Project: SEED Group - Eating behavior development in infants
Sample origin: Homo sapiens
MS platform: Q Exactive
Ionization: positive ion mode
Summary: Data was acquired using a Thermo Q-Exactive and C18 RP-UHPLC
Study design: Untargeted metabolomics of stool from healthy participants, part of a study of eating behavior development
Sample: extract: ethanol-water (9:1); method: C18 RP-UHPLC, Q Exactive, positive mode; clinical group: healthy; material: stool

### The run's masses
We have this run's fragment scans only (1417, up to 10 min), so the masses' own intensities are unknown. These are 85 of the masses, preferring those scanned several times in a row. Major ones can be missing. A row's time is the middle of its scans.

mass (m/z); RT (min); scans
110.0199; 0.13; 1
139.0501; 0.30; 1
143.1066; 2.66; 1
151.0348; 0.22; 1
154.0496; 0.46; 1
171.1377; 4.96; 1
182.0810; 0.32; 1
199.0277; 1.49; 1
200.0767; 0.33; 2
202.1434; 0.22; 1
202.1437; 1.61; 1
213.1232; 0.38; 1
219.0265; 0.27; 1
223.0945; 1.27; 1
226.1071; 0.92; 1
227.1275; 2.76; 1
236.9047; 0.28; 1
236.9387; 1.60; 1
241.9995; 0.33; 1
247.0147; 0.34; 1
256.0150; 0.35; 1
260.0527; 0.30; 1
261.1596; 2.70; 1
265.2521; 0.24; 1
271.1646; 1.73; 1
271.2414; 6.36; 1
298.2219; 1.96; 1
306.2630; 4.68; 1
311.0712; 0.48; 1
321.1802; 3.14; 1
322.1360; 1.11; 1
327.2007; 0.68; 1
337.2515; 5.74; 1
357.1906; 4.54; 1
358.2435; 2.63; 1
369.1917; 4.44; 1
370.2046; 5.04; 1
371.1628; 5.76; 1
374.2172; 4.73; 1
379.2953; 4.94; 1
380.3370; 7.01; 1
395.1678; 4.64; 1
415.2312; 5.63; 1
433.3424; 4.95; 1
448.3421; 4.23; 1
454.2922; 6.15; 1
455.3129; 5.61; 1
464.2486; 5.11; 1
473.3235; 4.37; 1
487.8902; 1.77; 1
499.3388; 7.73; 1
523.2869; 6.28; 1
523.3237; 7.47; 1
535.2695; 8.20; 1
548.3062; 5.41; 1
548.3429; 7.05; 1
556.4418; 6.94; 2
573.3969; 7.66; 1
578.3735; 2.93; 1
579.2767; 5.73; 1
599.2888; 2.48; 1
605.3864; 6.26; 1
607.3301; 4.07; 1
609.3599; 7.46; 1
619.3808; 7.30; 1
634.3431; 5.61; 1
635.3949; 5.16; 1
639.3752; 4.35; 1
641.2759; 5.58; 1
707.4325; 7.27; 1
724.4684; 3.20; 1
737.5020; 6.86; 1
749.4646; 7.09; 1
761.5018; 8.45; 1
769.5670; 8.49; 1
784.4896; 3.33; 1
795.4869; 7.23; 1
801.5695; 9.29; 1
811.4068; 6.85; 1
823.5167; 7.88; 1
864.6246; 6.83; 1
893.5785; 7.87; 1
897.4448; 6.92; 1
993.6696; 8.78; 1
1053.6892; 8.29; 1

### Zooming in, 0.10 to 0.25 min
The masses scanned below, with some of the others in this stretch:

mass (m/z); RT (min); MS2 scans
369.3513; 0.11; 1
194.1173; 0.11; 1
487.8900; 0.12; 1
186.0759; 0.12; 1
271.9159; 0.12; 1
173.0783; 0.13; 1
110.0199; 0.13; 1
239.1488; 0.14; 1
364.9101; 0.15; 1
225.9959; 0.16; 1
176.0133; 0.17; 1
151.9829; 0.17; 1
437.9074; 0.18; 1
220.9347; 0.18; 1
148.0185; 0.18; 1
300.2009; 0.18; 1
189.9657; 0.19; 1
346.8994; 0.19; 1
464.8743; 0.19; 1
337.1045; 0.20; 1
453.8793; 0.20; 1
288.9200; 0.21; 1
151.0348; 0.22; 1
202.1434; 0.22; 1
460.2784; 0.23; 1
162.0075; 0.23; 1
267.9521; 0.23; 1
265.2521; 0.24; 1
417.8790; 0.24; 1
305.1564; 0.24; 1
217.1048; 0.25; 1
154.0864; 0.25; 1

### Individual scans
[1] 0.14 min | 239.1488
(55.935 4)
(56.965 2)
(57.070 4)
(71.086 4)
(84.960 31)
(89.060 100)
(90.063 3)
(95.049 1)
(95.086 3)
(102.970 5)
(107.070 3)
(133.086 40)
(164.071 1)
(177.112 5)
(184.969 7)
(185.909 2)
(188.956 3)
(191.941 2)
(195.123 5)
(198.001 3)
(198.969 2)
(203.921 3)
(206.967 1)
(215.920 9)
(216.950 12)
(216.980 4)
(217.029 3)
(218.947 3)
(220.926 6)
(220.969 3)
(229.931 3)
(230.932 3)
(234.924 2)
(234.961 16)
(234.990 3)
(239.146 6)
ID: [M+H]+ of C10H22O6, probably pentaethylene glycol, OCCOCCOCCOCCOCCO. Confidence 0.85. Class: Organooxygen compounds.
Ranked candidates for C10H22O6 [M+H]+:
- pentaethylene glycol, OCCOCCOCCOCCOCCO (0.85)
- not listed (0.15)
Annotated peaks:
- 239.146 C10H23O6+ (precursor)
- 195.123 C8H19O5+
- 177.112 C8H17O4+
- 89.060 C4H9O2+
- 57.070 C4H9+

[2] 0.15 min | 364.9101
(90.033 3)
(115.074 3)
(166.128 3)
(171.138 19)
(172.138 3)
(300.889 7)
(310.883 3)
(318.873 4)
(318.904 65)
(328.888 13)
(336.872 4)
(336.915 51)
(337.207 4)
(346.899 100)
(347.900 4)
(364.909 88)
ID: Reads as inorganic or metal-containing ion. Confidence 0.80.

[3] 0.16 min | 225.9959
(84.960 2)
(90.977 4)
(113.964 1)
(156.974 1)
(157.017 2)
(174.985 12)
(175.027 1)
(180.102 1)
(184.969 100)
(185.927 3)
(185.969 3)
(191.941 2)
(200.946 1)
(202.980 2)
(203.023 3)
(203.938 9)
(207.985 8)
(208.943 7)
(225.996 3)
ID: Reads as inorganic or metal-containing ion. Confidence 0.80.

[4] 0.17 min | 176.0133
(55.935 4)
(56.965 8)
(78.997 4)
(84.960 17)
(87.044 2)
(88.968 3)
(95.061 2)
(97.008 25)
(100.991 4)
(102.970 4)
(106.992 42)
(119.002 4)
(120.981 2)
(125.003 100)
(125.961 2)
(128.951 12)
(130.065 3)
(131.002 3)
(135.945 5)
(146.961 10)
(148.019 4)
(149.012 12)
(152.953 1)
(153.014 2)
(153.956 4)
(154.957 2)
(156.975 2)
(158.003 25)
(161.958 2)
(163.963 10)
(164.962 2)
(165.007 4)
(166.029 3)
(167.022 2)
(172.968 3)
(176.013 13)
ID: Probably not a sample metabolite as such: calcium adduct ion, CaC6H6N3O+. Confidence 0.83.

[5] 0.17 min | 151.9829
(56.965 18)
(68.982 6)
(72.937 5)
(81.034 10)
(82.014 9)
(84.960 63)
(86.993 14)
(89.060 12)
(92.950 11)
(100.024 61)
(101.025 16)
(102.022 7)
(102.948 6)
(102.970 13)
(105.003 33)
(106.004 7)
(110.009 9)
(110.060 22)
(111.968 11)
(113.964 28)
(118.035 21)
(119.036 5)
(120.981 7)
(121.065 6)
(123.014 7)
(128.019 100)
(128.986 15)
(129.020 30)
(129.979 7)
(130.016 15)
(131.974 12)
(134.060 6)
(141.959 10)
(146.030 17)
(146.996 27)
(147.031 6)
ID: Unknown.

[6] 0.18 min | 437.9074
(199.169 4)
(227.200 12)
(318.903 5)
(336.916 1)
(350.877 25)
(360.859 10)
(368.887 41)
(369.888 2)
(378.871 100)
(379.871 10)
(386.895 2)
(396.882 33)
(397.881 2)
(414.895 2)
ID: Reads as inorganic or metal-containing ion. Confidence 0.80.

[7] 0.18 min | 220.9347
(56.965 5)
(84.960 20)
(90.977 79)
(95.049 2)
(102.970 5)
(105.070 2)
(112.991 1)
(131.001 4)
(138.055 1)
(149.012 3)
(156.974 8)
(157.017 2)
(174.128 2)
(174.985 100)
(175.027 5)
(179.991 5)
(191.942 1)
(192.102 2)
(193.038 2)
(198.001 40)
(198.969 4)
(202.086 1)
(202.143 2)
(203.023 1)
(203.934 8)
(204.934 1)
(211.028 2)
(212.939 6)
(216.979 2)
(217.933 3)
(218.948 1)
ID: Reads as inorganic or metal-containing ion. Confidence 0.80.

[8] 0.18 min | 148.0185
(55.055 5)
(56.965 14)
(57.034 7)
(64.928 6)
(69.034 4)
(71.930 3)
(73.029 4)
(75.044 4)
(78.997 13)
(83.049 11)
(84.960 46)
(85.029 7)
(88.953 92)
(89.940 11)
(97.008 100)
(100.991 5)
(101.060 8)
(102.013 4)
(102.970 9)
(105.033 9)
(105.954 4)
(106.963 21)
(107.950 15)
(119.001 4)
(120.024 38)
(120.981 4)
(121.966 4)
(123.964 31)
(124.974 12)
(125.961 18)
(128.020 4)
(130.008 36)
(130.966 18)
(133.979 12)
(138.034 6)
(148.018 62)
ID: Mass differences fit H2O to 130.008, CO to 120.024. By mass alone: 85.029 C4H5O2+, 83.049 C5H7O+, 57.034 C3H5O+.

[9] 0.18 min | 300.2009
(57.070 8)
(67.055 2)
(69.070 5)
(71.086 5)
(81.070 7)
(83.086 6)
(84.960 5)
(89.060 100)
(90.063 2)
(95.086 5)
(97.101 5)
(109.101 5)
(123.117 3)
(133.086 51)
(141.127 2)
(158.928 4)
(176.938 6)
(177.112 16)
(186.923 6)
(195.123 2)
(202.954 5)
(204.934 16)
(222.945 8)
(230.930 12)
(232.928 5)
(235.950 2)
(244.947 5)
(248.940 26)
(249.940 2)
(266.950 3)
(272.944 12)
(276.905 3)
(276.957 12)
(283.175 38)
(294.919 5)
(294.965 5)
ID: Tentative composition C12H30NO7+. Confidence 0.68.
Annotated peaks:
- 283.175 C12H27O7+
- 109.101 C8H13+
- 97.101 C7H13+
- 95.086 C7H11+
- 89.060 C4H9O2+
- 83.086 C6H11+
- 81.070 C6H9+
- 71.086 C5H11+
- 69.070 C5H9+
- 57.070 C4H9+

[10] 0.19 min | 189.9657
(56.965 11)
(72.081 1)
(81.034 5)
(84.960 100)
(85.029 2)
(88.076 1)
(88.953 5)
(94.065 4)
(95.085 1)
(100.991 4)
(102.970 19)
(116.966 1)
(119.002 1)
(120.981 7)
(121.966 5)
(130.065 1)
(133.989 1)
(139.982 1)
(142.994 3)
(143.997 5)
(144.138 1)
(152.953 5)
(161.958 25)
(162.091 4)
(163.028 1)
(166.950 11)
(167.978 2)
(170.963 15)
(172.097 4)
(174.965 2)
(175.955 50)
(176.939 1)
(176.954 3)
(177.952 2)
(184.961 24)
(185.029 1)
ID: Reads as inorganic or metal-containing ion. Confidence 0.80.

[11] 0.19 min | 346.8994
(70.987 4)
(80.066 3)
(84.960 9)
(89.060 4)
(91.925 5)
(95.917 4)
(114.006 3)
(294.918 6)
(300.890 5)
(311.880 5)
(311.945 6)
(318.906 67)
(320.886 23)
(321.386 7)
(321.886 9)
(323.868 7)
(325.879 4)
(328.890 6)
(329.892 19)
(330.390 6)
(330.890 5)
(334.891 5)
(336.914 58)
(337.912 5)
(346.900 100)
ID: Reads as inorganic or metal-containing ion. Confidence 0.80.

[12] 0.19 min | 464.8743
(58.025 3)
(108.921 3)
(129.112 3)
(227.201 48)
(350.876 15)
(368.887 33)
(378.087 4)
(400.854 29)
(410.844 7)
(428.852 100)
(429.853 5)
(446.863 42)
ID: Reads as inorganic or metal-containing ion. Confidence 0.80.

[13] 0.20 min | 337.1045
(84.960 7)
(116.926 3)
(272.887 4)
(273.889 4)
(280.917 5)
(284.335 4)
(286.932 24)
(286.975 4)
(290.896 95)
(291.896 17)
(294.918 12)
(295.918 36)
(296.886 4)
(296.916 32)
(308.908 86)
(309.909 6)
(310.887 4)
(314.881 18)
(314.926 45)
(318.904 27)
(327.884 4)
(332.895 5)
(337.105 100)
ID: The ion is C18H18NaO5+. Another ion of the same compound would help confirm this. Much of the strong signal is not assigned to this ion.

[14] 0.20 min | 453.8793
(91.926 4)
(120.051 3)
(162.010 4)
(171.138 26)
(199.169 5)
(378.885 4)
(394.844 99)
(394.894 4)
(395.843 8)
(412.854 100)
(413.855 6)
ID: Reads as inorganic or metal-containing ion. Confidence 0.80.

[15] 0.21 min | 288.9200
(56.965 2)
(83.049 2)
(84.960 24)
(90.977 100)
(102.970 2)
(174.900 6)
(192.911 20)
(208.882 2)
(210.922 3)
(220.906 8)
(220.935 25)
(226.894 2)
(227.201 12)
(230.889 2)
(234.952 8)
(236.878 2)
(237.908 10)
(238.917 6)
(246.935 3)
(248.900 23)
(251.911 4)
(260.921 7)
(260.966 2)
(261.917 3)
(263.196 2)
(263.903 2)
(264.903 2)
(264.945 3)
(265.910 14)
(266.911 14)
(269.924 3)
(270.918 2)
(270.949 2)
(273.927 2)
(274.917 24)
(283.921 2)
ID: Reads as inorganic or metal-containing ion. Confidence 0.80.

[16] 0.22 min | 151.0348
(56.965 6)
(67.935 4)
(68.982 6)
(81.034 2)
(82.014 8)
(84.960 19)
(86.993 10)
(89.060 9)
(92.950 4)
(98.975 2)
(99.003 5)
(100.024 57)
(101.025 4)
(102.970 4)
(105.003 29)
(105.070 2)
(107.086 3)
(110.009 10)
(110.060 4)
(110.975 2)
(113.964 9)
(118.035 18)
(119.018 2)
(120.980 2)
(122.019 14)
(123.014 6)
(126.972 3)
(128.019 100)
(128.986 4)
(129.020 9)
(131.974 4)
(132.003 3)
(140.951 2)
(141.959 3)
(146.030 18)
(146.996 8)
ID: Probably not a sample metabolite as such: magnesium adduct ion, MgC5H7N2O2+. This scan alone may not settle the call. Confidence 0.77.

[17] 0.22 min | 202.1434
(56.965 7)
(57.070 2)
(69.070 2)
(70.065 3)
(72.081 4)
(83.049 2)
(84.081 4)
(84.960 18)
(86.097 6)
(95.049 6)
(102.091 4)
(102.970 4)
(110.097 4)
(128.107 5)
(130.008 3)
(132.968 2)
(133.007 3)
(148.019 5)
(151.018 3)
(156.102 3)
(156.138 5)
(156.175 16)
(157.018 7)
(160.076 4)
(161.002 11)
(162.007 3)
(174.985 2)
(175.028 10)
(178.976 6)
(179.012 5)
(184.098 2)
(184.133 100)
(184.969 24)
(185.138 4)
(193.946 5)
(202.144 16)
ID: Tentative composition C10H20NO3+. Confidence 0.88.
Annotated peaks:
- 202.144 C10H20NO3+ (precursor)
- 184.133 C10H18NO2+
- 156.138 C9H18NO+
- 128.107 C7H14NO+
- 95.049 C6H7O+
- 86.097 C5H12N+

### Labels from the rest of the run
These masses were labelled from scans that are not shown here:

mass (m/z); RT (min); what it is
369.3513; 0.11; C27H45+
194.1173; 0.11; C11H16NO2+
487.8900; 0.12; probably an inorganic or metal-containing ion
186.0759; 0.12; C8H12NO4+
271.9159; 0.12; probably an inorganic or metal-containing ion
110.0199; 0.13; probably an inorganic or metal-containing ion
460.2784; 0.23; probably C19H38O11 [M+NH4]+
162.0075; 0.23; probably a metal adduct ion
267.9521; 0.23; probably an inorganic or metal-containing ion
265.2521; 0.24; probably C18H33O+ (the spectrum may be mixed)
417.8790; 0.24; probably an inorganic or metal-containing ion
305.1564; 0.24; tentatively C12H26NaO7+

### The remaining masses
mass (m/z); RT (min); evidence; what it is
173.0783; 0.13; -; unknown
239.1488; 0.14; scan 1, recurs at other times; likely pentaethylene glycol, C10H22O6 [M+H]+, usually a lab contaminant (perhaps background, or a peak's tail)
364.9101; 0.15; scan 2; probably an inorganic or metal-containing ion
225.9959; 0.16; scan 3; probably an inorganic or metal-containing ion
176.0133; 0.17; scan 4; probably a calcium adduct ion
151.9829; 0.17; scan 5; unknown
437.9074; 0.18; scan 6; probably an inorganic or metal-containing ion
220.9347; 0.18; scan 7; probably an inorganic or metal-containing ion
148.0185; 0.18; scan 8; unknown
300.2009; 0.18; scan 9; tentatively C12H30NO7+
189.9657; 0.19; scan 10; probably an inorganic or metal-containing ion
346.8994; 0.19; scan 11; probably an inorganic or metal-containing ion
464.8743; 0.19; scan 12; probably an inorganic or metal-containing ion
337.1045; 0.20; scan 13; probably C18H18NaO5+ (the spectrum may be mixed)
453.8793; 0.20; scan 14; probably an inorganic or metal-containing ion
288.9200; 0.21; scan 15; probably an inorganic or metal-containing ion
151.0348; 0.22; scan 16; probably a magnesium adduct ion
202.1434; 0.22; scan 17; tentatively C10H20NO3+
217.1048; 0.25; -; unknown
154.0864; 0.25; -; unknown